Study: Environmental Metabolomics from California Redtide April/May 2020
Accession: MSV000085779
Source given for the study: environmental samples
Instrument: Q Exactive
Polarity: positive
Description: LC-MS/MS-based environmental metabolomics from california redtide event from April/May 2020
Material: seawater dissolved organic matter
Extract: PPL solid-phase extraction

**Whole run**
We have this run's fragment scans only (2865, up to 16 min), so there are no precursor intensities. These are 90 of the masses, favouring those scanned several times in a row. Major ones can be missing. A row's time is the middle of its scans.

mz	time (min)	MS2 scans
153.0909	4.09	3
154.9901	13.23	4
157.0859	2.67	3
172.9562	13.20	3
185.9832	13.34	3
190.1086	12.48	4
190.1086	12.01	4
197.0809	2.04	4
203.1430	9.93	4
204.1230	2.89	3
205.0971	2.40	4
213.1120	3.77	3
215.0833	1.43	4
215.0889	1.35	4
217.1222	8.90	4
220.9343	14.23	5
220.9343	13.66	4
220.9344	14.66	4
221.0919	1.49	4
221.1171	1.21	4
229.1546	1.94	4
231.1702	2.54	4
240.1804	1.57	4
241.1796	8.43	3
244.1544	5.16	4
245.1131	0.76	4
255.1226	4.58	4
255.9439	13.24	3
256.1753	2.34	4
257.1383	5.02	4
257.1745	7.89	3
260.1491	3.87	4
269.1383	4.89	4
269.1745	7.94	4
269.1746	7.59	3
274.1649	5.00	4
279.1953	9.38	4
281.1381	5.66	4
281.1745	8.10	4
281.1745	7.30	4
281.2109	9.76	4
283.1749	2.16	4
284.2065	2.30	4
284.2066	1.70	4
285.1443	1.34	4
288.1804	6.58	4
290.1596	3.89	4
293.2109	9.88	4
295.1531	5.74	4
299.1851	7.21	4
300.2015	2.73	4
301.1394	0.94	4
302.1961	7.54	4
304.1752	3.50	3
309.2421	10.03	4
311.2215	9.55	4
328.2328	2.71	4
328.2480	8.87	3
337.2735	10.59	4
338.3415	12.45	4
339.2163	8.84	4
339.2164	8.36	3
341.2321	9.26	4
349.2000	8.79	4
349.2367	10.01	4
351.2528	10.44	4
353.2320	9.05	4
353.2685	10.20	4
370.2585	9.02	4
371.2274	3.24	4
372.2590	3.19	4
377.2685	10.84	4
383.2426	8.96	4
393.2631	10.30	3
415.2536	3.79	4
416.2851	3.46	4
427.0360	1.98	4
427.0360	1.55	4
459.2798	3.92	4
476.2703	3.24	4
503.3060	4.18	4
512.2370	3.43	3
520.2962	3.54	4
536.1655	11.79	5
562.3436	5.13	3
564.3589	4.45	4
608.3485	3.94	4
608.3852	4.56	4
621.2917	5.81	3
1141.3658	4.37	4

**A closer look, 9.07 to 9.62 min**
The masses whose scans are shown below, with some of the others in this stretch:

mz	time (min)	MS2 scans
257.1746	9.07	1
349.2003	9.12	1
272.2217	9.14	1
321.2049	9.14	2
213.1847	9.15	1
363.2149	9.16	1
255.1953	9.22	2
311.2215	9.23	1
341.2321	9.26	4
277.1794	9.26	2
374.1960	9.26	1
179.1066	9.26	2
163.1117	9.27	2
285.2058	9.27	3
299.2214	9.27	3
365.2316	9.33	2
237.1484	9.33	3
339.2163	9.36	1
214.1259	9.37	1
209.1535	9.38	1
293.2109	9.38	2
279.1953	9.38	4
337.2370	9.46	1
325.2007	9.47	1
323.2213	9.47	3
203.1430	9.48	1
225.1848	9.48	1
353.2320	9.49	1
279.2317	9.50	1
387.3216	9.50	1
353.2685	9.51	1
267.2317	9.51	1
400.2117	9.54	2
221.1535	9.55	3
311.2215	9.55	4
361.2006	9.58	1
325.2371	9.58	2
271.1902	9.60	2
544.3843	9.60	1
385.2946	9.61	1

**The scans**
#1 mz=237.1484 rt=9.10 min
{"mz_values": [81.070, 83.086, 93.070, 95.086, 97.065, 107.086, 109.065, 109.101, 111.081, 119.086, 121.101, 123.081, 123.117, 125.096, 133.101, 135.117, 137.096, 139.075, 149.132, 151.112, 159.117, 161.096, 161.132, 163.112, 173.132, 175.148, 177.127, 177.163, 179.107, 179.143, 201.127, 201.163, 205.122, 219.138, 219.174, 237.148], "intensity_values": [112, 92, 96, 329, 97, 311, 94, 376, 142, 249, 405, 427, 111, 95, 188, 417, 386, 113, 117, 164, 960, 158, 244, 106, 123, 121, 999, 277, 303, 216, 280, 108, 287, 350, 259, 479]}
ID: C14H21O3+; most likely C14H20O3 as [M+H]+. No structure assigned. (p = 0.78).
Assigned peaks: m/z 81.070 C6H9+; m/z 83.086 C6H11+; m/z 93.070 C7H9+; m/z 95.086 C7H11+; m/z 97.065 C6H9O+; m/z 107.086 C8H11+; m/z 109.065 C7H9O+; m/z 109.101 C8H13+; m/z 111.081 C7H11O+; m/z 119.086 C9H11+; m/z 125.096 C8H13O+; m/z 139.075 C8H11O2+; m/z 149.132 C11H17+; m/z 151.112 C10H15O+; m/z 159.117 C12H15+; m/z 161.096 C11H13O+; m/z 161.132 C12H17+; m/z 163.112 C11H15O+; m/z 173.132 C13H17+; m/z 175.148 C13H19+; m/z 177.127 C12H17O+; m/z 179.107 C11H15O2+; m/z 179.143 C12H19O+; m/z 201.127 C14H17O+; m/z 205.122 C13H17O2+; m/z 219.138 C14H19O2+; m/z 237.148 C14H21O3+ precursor
Possible structures for C14H20O3 [M+H]+ (probability): CC(=O)C=C(C)C12OOC(C=C1C)CC2(C)C (16%); CC(=O)C=C(C)C12OC1(C)C1OC1CC2(C)C (5%); CC(=O)C=CC12OC1(C)C1(CCC2(C)C)CO1 (3%); none of these (76%)

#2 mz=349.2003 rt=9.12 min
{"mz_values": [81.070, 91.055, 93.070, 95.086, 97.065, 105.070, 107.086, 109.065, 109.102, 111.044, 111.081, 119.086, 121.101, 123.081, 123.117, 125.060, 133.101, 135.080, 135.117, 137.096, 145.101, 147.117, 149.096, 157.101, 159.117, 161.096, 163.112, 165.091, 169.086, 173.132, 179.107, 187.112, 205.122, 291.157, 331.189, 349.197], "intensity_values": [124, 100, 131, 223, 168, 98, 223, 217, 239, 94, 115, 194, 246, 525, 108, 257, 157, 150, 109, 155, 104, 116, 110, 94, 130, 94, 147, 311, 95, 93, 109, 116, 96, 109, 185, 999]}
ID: Low-mass fragments fit 163.112 C11H15O+, 145.101 C11H13+, 125.060 C7H9O2+, 119.086 C9H11+, 111.081 C7H11O+, 111.044 C6H7O2+, 109.102 C8H13+, 109.065 C7H9O+, 107.086 C8H11+, 105.070 C8H9+, 97.065 C6H9O+, 95.086 C7H11+, 93.070 C7H9+, 91.055 C7H7+, 81.070 C6H9+. Often a marker: 91.055 (benzyl or tropylium); isomers are possible. No confident formula. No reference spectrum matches.

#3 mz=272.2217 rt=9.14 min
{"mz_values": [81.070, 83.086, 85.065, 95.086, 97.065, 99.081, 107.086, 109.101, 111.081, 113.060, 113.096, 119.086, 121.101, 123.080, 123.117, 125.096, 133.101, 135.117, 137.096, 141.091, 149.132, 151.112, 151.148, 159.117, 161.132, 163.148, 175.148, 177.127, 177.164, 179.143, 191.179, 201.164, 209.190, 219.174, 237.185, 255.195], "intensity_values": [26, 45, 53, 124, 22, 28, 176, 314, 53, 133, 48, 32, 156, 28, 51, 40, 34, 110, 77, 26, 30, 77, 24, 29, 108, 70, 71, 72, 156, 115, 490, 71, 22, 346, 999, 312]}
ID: C15H30NO3+; most likely C15H26O3 as [M+NH4]+. No structure assigned. (p = 0.99).
Assigned peaks: m/z 83.086 C6H11+; m/z 85.065 C5H9O+; m/z 95.086 C7H11+; m/z 107.086 C8H11+; m/z 109.101 C8H13+; m/z 111.081 C7H11O+; m/z 113.060 C6H9O2+; m/z 113.096 C7H13O+; m/z 125.096 C8H13O+; m/z 161.132 C12H17+; m/z 163.148 C12H19+; m/z 175.148 C13H19+; m/z 177.127 C12H17O+; m/z 177.164 C13H21+; m/z 179.143 C12H19O+; m/z 191.179 C14H23+; m/z 201.164 C15H21+

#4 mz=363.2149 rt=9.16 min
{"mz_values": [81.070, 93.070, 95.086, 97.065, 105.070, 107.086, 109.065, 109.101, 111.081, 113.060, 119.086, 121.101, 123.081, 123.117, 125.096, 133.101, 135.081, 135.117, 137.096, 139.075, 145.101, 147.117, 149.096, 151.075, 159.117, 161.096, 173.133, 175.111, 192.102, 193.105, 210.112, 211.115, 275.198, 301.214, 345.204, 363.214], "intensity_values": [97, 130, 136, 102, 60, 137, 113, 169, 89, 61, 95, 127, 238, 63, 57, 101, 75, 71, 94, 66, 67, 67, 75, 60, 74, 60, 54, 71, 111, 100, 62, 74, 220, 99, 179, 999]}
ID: Tentative composition C19H32NaO5+. Another ion of the same compound would help confirm this. (p = 0.78).
Assigned peaks: m/z 81.070 C6H9+; m/z 93.070 C7H9+; m/z 95.086 C7H11+; m/z 97.065 C6H9O+; m/z 105.070 C8H9+; m/z 107.086 C8H11+; m/z 109.065 C7H9O+; m/z 109.101 C8H13+; m/z 111.081 C7H11O+; m/z 113.060 C6H9O2+; m/z 119.086 C9H11+; m/z 125.096 C8H13O+; m/z 139.075 C8H11O2+; m/z 145.101 C11H13+; m/z 151.075 C9H11O2+; m/z 159.117 C12H15+; m/z 161.096 C11H13O+; m/z 173.133 C13H17+; m/z 175.111 C12H15O+; m/z 363.214 C19H32NaO5+ precursor

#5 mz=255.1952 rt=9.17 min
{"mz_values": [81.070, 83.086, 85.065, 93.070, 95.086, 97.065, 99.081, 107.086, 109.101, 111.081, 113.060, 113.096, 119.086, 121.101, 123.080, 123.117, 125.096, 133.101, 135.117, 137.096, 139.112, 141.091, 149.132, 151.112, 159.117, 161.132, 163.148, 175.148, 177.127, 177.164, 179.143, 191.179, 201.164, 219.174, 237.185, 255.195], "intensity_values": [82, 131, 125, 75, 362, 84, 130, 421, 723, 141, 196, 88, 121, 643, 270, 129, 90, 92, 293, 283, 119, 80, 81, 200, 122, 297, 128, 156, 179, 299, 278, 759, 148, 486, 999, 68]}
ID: Appears at about the same time as scan 3, and the two masses fit one molecule, C15H26O3, as [M+NH4]+ there and [M+H]+ here. So this ion is probably C15H27O3+.
Assigned peaks: m/z 81.070 C6H9+; m/z 83.086 C6H11+; m/z 85.065 C5H9O+; m/z 93.070 C7H9+; m/z 95.086 C7H11+; m/z 97.065 C6H9O+; m/z 99.081 C6H11O+; m/z 107.086 C8H11+; m/z 109.101 C8H13+; m/z 111.081 C7H11O+; m/z 113.060 C6H9O2+; m/z 113.096 C7H13O+; m/z 119.086 C9H11+; m/z 125.096 C8H13O+; m/z 139.112 C9H15O+; m/z 141.091 C8H13O2+; m/z 149.132 C11H17+; m/z 151.112 C10H15O+; m/z 159.117 C12H15+; m/z 161.132 C12H17+; m/z 163.148 C12H19+; m/z 175.148 C13H19+; m/z 177.127 C12H17O+; m/z 177.164 C13H21+; m/z 179.143 C12H19O+; m/z 191.179 C14H23+; m/z 201.164 C15H21+; m/z 219.174 C15H23O+; m/z 255.195 C15H27O3+ precursor

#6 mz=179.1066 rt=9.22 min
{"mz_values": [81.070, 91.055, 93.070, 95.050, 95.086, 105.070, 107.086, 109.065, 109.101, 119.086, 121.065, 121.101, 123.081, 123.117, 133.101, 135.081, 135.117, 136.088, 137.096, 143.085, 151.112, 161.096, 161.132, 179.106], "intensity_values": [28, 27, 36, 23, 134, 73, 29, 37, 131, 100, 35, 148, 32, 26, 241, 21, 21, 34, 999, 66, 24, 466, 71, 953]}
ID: C11H15O2+; most likely C11H14O2 as [M+H]+. No structure assigned. (p = 0.83). Class: Organooxygen compounds.
Assigned peaks: m/z 95.086 C7H11+; m/z 105.070 C8H9+; m/z 109.101 C8H13+; m/z 119.086 C9H11+; m/z 143.085 C11H11+; m/z 161.096 C11H13O+; m/z 179.106 C11H15O2+ precursor
Possible structures for C11H14O2 [M+H]+ (probability): 3-acetyl-2,4,4-trimethylcyclohexa-2,5-dien-1-one, CC(=O)C1=C(C)C(=O)C=CC1(C)C (16%); 2,6-dimethyl-6-(2-oxopropyl)cyclohexa-2,4-dien-1-one, CC(=O)CC1(C)C=CC=C(C)C1=O (10%); 5-acetyl-4,6,6-trimethylcyclohexa-2,4-dien-1-one, CC(=O)C1=C(C)C=CC(=O)C1(C)C (7%); none of these (67%)

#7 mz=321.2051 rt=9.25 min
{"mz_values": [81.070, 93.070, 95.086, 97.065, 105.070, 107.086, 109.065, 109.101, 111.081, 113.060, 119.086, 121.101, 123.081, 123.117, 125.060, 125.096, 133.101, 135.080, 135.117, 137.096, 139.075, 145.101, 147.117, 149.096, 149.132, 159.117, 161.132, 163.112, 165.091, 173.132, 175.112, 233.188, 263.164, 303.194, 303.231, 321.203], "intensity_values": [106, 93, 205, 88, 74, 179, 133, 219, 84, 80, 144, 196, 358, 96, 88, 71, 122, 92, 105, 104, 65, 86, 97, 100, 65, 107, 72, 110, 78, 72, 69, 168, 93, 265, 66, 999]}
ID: Low-mass fragments fit 125.096 C8H13O+, 125.060 C7H9O2+, 119.086 C9H11+, 113.060 C6H9O2+, 111.081 C7H11O+, 109.101 C8H13+, 109.065 C7H9O+, 107.086 C8H11+, 105.070 C8H9+, 97.065 C6H9O+, 95.086 C7H11+, 93.070 C7H9+, 81.070 C6H9+. No confident formula. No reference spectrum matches.

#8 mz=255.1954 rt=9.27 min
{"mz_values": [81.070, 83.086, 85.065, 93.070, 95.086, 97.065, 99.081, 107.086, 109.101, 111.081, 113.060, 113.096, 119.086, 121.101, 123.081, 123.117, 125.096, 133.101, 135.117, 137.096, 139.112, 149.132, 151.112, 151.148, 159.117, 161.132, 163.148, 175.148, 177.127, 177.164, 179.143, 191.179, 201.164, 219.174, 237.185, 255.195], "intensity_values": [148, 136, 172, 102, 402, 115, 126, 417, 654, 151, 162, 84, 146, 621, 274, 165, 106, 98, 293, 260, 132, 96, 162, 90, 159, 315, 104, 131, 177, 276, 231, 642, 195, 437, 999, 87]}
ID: Elutes with scan 3, and the two masses fit one molecule, C15H26O3, as [M+NH4]+ there and [M+H]+ here. So this ion is probably C15H27O3+.
Assigned peaks: m/z 81.070 C6H9+; m/z 83.086 C6H11+; m/z 85.065 C5H9O+; m/z 93.070 C7H9+; m/z 95.086 C7H11+; m/z 97.065 C6H9O+; m/z 99.081 C6H11O+; m/z 107.086 C8H11+; m/z 109.101 C8H13+; m/z 111.081 C7H11O+; m/z 113.060 C6H9O2+; m/z 113.096 C7H13O+; m/z 119.086 C9H11+; m/z 125.096 C8H13O+; m/z 139.112 C9H15O+; m/z 149.132 C11H17+; m/z 151.112 C10H15O+; m/z 151.148 C11H19+; m/z 159.117 C12H15+; m/z 161.132 C12H17+; m/z 163.148 C12H19+; m/z 175.148 C13H19+; m/z 177.127 C12H17O+; m/z 177.164 C13H21+; m/z 179.143 C12H19O+; m/z 191.179 C14H23+; m/z 201.164 C15H21+; m/z 219.174 C15H23O+; m/z 237.185 C15H25O2+; m/z 255.195 C15H27O3+ precursor

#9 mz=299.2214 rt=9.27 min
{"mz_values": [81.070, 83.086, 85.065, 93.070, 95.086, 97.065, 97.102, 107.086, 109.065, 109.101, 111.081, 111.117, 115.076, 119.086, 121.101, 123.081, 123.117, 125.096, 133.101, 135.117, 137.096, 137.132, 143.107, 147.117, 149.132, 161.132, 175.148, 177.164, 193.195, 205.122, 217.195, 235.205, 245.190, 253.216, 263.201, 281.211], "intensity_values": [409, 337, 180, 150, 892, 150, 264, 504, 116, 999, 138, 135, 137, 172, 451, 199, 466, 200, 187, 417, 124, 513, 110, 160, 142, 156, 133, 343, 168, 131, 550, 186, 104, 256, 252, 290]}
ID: C17H31O4+; most likely C17H30O4 as [M+H]+. No structure assigned. (p = 0.85).
Assigned peaks: m/z 81.070 C6H9+; m/z 83.086 C6H11+; m/z 85.065 C5H9O+; m/z 93.070 C7H9+; m/z 95.086 C7H11+; m/z 97.065 C6H9O+; m/z 97.102 C7H13+; m/z 107.086 C8H11+; m/z 109.065 C7H9O+; m/z 109.101 C8H13+; m/z 111.081 C7H11O+; m/z 111.117 C8H15+; m/z 115.076 C6H11O2+; m/z 119.086 C9H11+; m/z 125.096 C8H13O+; m/z 137.132 C10H17+; m/z 143.107 C8H15O2+; m/z 149.132 C11H17+; m/z 161.132 C12H17+; m/z 177.164 C13H21+; m/z 193.195 C14H25+; m/z 217.195 C16H25+; m/z 235.205 C16H27O+; m/z 245.190 C17H25O+; m/z 253.216 C16H29O2+; m/z 263.201 C17H27O2+; m/z 281.211 C17H29O3+

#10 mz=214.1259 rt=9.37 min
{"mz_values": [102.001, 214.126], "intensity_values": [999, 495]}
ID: Likely Octhilinone, CCCCCCCCn1sccc1=O (C11H19NOS, [M+H]+). This scan alone may not settle the call. (p = 0.88).
Assigned peaks: m/z 102.001 C3H4NOS+; m/z 214.126 C11H20NOS+ precursor
Possible structures for C11H19NOS [M+H]+ (probability): Octhilinone, CCCCCCCCn1sccc1=O (88%); none of these (12%)

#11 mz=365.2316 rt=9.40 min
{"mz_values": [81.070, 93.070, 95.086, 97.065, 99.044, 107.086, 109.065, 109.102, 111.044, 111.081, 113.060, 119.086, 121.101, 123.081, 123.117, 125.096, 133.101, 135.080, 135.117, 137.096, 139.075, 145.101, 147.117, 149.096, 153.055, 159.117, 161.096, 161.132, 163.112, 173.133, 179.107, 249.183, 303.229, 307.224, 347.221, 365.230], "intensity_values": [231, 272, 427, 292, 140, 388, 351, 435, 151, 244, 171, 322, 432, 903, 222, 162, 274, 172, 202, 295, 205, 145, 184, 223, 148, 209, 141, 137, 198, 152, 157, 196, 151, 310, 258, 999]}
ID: Tentative formulas, best first: C21H33O5+ 0.86. Assuming C21H33O5+: fragment formulas: 179.107 C11H15O2+, 173.133 C13H17+, 163.112 C11H15O+, 161.132 C12H17+, 161.096 C11H13O+, 159.117 C12H15+, 153.055 C8H9O3+, 145.101 C11H13+, 139.075 C8H11O2+, 125.096 C8H13O+, 119.086 C9H11+, 113.060 C6H9O2+, 111.081 C7H11O+, 111.044 C6H7O2+, 109.102 C8H13+, 109.065 C7H9O+, 107.086 C8H11+, 99.044 C5H7O2+, 97.065 C6H9O+, 95.086 C7H11+, 93.070 C7H9+, 81.070 C6H9+. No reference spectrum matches.

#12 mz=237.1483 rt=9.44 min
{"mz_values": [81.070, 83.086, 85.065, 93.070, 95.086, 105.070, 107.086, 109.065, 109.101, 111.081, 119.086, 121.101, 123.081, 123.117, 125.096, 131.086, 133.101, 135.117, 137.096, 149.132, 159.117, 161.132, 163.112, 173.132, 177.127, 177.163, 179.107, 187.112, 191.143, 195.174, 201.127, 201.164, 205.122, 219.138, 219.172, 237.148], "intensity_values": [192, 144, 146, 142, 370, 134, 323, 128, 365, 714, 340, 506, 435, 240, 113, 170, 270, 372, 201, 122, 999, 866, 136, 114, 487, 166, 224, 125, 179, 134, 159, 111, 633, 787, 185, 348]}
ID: C14H21O3+; most likely C14H20O3 as [M+H]+. No structure assigned. (p = 0.76).
Assigned peaks: m/z 81.070 C6H9+; m/z 83.086 C6H11+; m/z 85.065 C5H9O+; m/z 93.070 C7H9+; m/z 95.086 C7H11+; m/z 105.070 C8H9+; m/z 107.086 C8H11+; m/z 109.065 C7H9O+; m/z 109.101 C8H13+; m/z 111.081 C7H11O+; m/z 119.086 C9H11+; m/z 125.096 C8H13O+; m/z 131.086 C10H11+; m/z 149.132 C11H17+; m/z 159.117 C12H15+; m/z 161.132 C12H17+; m/z 163.112 C11H15O+; m/z 173.132 C13H17+; m/z 177.127 C12H17O+; m/z 179.107 C11H15O2+; m/z 187.112 C13H15O+; m/z 191.143 C13H19O+; m/z 201.127 C14H17O+; m/z 205.122 C13H17O2+; m/z 219.138 C14H19O2+; m/z 237.148 C14H21O3+ precursor

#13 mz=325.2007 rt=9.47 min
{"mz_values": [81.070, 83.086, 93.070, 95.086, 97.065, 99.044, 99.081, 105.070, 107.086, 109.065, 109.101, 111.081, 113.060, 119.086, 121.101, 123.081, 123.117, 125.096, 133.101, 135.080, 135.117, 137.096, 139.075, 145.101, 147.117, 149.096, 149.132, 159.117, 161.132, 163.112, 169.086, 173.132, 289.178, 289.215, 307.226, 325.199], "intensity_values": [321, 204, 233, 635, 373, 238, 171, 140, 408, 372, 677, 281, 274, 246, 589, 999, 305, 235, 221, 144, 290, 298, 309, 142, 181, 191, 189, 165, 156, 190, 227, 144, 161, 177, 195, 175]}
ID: Tentative composition C18H29O5+. (p = 0.76).
Assigned peaks: m/z 81.070 C6H9+; m/z 83.086 C6H11+; m/z 93.070 C7H9+; m/z 95.086 C7H11+; m/z 97.065 C6H9O+; m/z 99.044 C5H7O2+; m/z 99.081 C6H11O+; m/z 105.070 C8H9+; m/z 107.086 C8H11+; m/z 109.065 C7H9O+; m/z 109.101 C8H13+; m/z 111.081 C7H11O+; m/z 113.060 C6H9O2+; m/z 119.086 C9H11+; m/z 125.096 C8H13O+; m/z 139.075 C8H11O2+; m/z 145.101 C11H13+; m/z 149.132 C11H17+; m/z 159.117 C12H15+; m/z 161.132 C12H17+; m/z 163.112 C11H15O+; m/z 169.086 C9H13O3+; m/z 173.132 C13H17+; m/z 325.199 C18H29O5+ precursor

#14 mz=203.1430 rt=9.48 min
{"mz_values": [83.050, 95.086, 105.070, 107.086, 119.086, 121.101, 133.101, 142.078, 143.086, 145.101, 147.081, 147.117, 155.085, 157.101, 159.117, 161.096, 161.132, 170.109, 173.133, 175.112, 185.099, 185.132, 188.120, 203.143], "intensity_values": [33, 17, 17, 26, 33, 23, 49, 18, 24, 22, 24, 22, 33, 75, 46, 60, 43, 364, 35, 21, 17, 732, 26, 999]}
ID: C14H19O+; most likely C14H18O as [M+H]+. No structure assigned. (p = 0.70).
Assigned peaks: m/z 83.050 C5H7O+; m/z 119.086 C9H11+; m/z 155.085 C12H11+; m/z 157.101 C12H13+; m/z 159.117 C12H15+; m/z 161.096 C11H13O+; m/z 161.132 C12H17+; m/z 170.109 C13H14+•; m/z 173.133 C13H17+; m/z 185.132 C14H17+; m/z 203.143 C14H19O+ precursor

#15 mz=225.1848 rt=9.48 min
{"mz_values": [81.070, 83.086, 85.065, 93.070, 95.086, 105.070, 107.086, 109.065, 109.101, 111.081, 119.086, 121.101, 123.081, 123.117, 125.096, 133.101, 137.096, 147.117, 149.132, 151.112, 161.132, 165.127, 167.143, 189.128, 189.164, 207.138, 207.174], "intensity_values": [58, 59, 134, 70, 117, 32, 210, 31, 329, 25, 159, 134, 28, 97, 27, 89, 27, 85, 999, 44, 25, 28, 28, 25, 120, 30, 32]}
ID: C14H25O2+; most likely C14H24O2 as [M+H]+. No structure assigned. (p = 0.74).
Assigned peaks: m/z 81.070 C6H9+; m/z 83.086 C6H11+; m/z 85.065 C5H9O+; m/z 93.070 C7H9+; m/z 95.086 C7H11+; m/z 107.086 C8H11+; m/z 109.101 C8H13+; m/z 119.086 C9H11+; m/z 149.132 C11H17+; m/z 151.112 C10H15O+; m/z 189.164 C14H21+

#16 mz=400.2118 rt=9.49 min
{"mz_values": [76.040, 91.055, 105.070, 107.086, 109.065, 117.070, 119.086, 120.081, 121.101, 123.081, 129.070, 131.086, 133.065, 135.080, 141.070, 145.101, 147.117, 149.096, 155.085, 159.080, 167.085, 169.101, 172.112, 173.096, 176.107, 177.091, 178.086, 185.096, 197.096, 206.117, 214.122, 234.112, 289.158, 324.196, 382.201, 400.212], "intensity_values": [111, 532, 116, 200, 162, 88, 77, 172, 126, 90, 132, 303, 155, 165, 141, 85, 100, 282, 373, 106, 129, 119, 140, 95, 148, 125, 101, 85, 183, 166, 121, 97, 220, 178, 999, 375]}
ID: The ion is C23H30NO5+. (p = 0.99).
Assigned peaks: m/z 76.040 C2H6NO2+; m/z 91.055 C7H7+; m/z 105.070 C8H9+; m/z 107.086 C8H11+; m/z 109.065 C7H9O+; m/z 117.070 C9H9+; m/z 119.086 C9H11+; m/z 120.081 C8H10N+; m/z 129.070 C10H9+; m/z 131.086 C10H11+; m/z 133.065 C9H9O+; m/z 141.070 C11H9+; m/z 145.101 C11H13+; m/z 155.085 C12H11+; m/z 159.080 C11H11O+; m/z 167.085 C13H11+; m/z 169.101 C13H13+; m/z 172.112 C12H14N+; m/z 173.096 C12H13O+; m/z 176.107 C11H14NO+; m/z 177.091 C11H13O2+; m/z 178.086 C10H12NO2+; m/z 185.096 C13H13O+; m/z 197.096 C14H13O+; m/z 206.117 C12H16NO2+; m/z 214.122 C14H16NO+; m/z 234.112 C13H16NO3+; m/z 400.212 C23H30NO5+ precursor

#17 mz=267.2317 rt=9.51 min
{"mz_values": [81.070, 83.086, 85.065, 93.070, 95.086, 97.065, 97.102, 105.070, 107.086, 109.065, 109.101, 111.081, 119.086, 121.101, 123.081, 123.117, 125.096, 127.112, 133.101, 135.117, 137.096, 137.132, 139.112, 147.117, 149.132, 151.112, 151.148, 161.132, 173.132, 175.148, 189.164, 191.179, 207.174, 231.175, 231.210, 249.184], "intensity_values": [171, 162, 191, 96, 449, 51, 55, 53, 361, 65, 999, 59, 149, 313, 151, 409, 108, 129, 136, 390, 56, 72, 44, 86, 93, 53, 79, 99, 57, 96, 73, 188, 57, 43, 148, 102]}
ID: C17H31O2+; most likely C17H30O2 as [M+H]+. No structure assigned. (p = 0.80).
Assigned peaks: m/z 81.070 C6H9+; m/z 83.086 C6H11+; m/z 85.065 C5H9O+; m/z 93.070 C7H9+; m/z 95.086 C7H11+; m/z 97.065 C6H9O+; m/z 97.102 C7H13+; m/z 105.070 C8H9+; m/z 107.086 C8H11+; m/z 109.065 C7H9O+; m/z 109.101 C8H13+; m/z 111.081 C7H11O+; m/z 119.086 C9H11+; m/z 125.096 C8H13O+; m/z 127.112 C8H15O+; m/z 137.132 C10H17+; m/z 139.112 C9H15O+; m/z 149.132 C11H17+; m/z 151.112 C10H15O+; m/z 151.148 C11H19+; m/z 189.164 C14H21+; m/z 191.179 C14H23+; m/z 207.174 C14H23O+

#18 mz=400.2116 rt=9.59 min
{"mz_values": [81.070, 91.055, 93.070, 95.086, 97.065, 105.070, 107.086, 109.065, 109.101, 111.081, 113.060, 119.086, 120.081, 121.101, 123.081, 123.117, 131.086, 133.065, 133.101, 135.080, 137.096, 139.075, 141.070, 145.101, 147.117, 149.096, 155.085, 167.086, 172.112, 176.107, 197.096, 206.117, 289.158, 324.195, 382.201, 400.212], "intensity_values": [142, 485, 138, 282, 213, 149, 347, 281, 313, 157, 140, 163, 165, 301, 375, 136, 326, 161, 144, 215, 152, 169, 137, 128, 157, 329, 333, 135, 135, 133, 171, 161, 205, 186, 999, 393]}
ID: The ion is C23H30NO5+. (p = 0.90).
Assigned peaks: m/z 81.070 C6H9+; m/z 91.055 C7H7+; m/z 93.070 C7H9+; m/z 95.086 C7H11+; m/z 97.065 C6H9O+; m/z 105.070 C8H9+; m/z 107.086 C8H11+; m/z 109.065 C7H9O+; m/z 109.101 C8H13+; m/z 111.081 C7H11O+; m/z 113.060 C6H9O2+; m/z 119.086 C9H11+; m/z 120.081 C8H10N+; m/z 131.086 C10H11+; m/z 133.065 C9H9O+; m/z 139.075 C8H11O2+; m/z 141.070 C11H9+; m/z 145.101 C11H13+; m/z 155.085 C12H11+; m/z 167.086 C13H11+; m/z 172.112 C12H14N+; m/z 176.107 C11H14NO+; m/z 197.096 C14H13O+; m/z 206.117 C12H16NO2+; m/z 400.212 C23H30NO5+ precursor

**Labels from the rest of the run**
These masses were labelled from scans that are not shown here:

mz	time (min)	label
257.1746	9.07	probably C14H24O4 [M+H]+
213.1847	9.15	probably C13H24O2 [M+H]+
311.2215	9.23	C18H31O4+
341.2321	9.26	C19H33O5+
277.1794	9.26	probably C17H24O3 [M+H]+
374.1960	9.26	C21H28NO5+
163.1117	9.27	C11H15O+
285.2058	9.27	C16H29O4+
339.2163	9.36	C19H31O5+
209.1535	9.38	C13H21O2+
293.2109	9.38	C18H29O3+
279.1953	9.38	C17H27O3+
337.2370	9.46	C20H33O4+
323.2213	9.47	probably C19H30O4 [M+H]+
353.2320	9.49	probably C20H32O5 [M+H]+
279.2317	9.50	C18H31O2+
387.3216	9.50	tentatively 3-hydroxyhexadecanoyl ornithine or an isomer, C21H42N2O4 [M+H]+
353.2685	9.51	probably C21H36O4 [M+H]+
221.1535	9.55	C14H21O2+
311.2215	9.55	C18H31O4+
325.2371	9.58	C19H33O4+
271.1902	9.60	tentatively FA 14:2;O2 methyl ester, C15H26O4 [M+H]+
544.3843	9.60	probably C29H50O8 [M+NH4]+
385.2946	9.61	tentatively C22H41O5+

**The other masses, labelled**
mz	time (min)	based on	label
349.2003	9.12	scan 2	unlabelled
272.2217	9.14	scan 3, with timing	probably [M+NH4]+ of the molecule that gives 255.1953 (C15H26O3)
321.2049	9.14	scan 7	unlabelled
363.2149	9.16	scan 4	tentatively C19H32NaO5+
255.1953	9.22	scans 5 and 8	probably C15H26O3 [M+H]+
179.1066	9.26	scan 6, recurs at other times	probably C11H14O2 [M+H]+ (perhaps background, or a peak's tail)
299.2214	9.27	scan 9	probably C17H30O4 [M+H]+
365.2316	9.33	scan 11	unlabelled
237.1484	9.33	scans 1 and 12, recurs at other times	probably C14H20O3 [M+H]+ (perhaps background, or a peak's tail)
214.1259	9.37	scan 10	likely Octhilinone, C11H19NOS [M+H]+, usually a lab contaminant
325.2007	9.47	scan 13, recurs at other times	tentatively C18H29O5+ (perhaps background, or a peak's tail)
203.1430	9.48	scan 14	probably C14H18O [M+H]+
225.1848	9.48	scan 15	probably C14H24O2 [M+H]+
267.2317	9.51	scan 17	probably C17H30O2 [M+H]+
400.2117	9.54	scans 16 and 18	C23H30NO5+
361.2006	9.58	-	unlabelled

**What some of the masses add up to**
- At 9.22 min, 2 masses probably come from one molecule, C15H26O3: 255.1953 [M+H]+ and 272.2217 [M+NH4]+.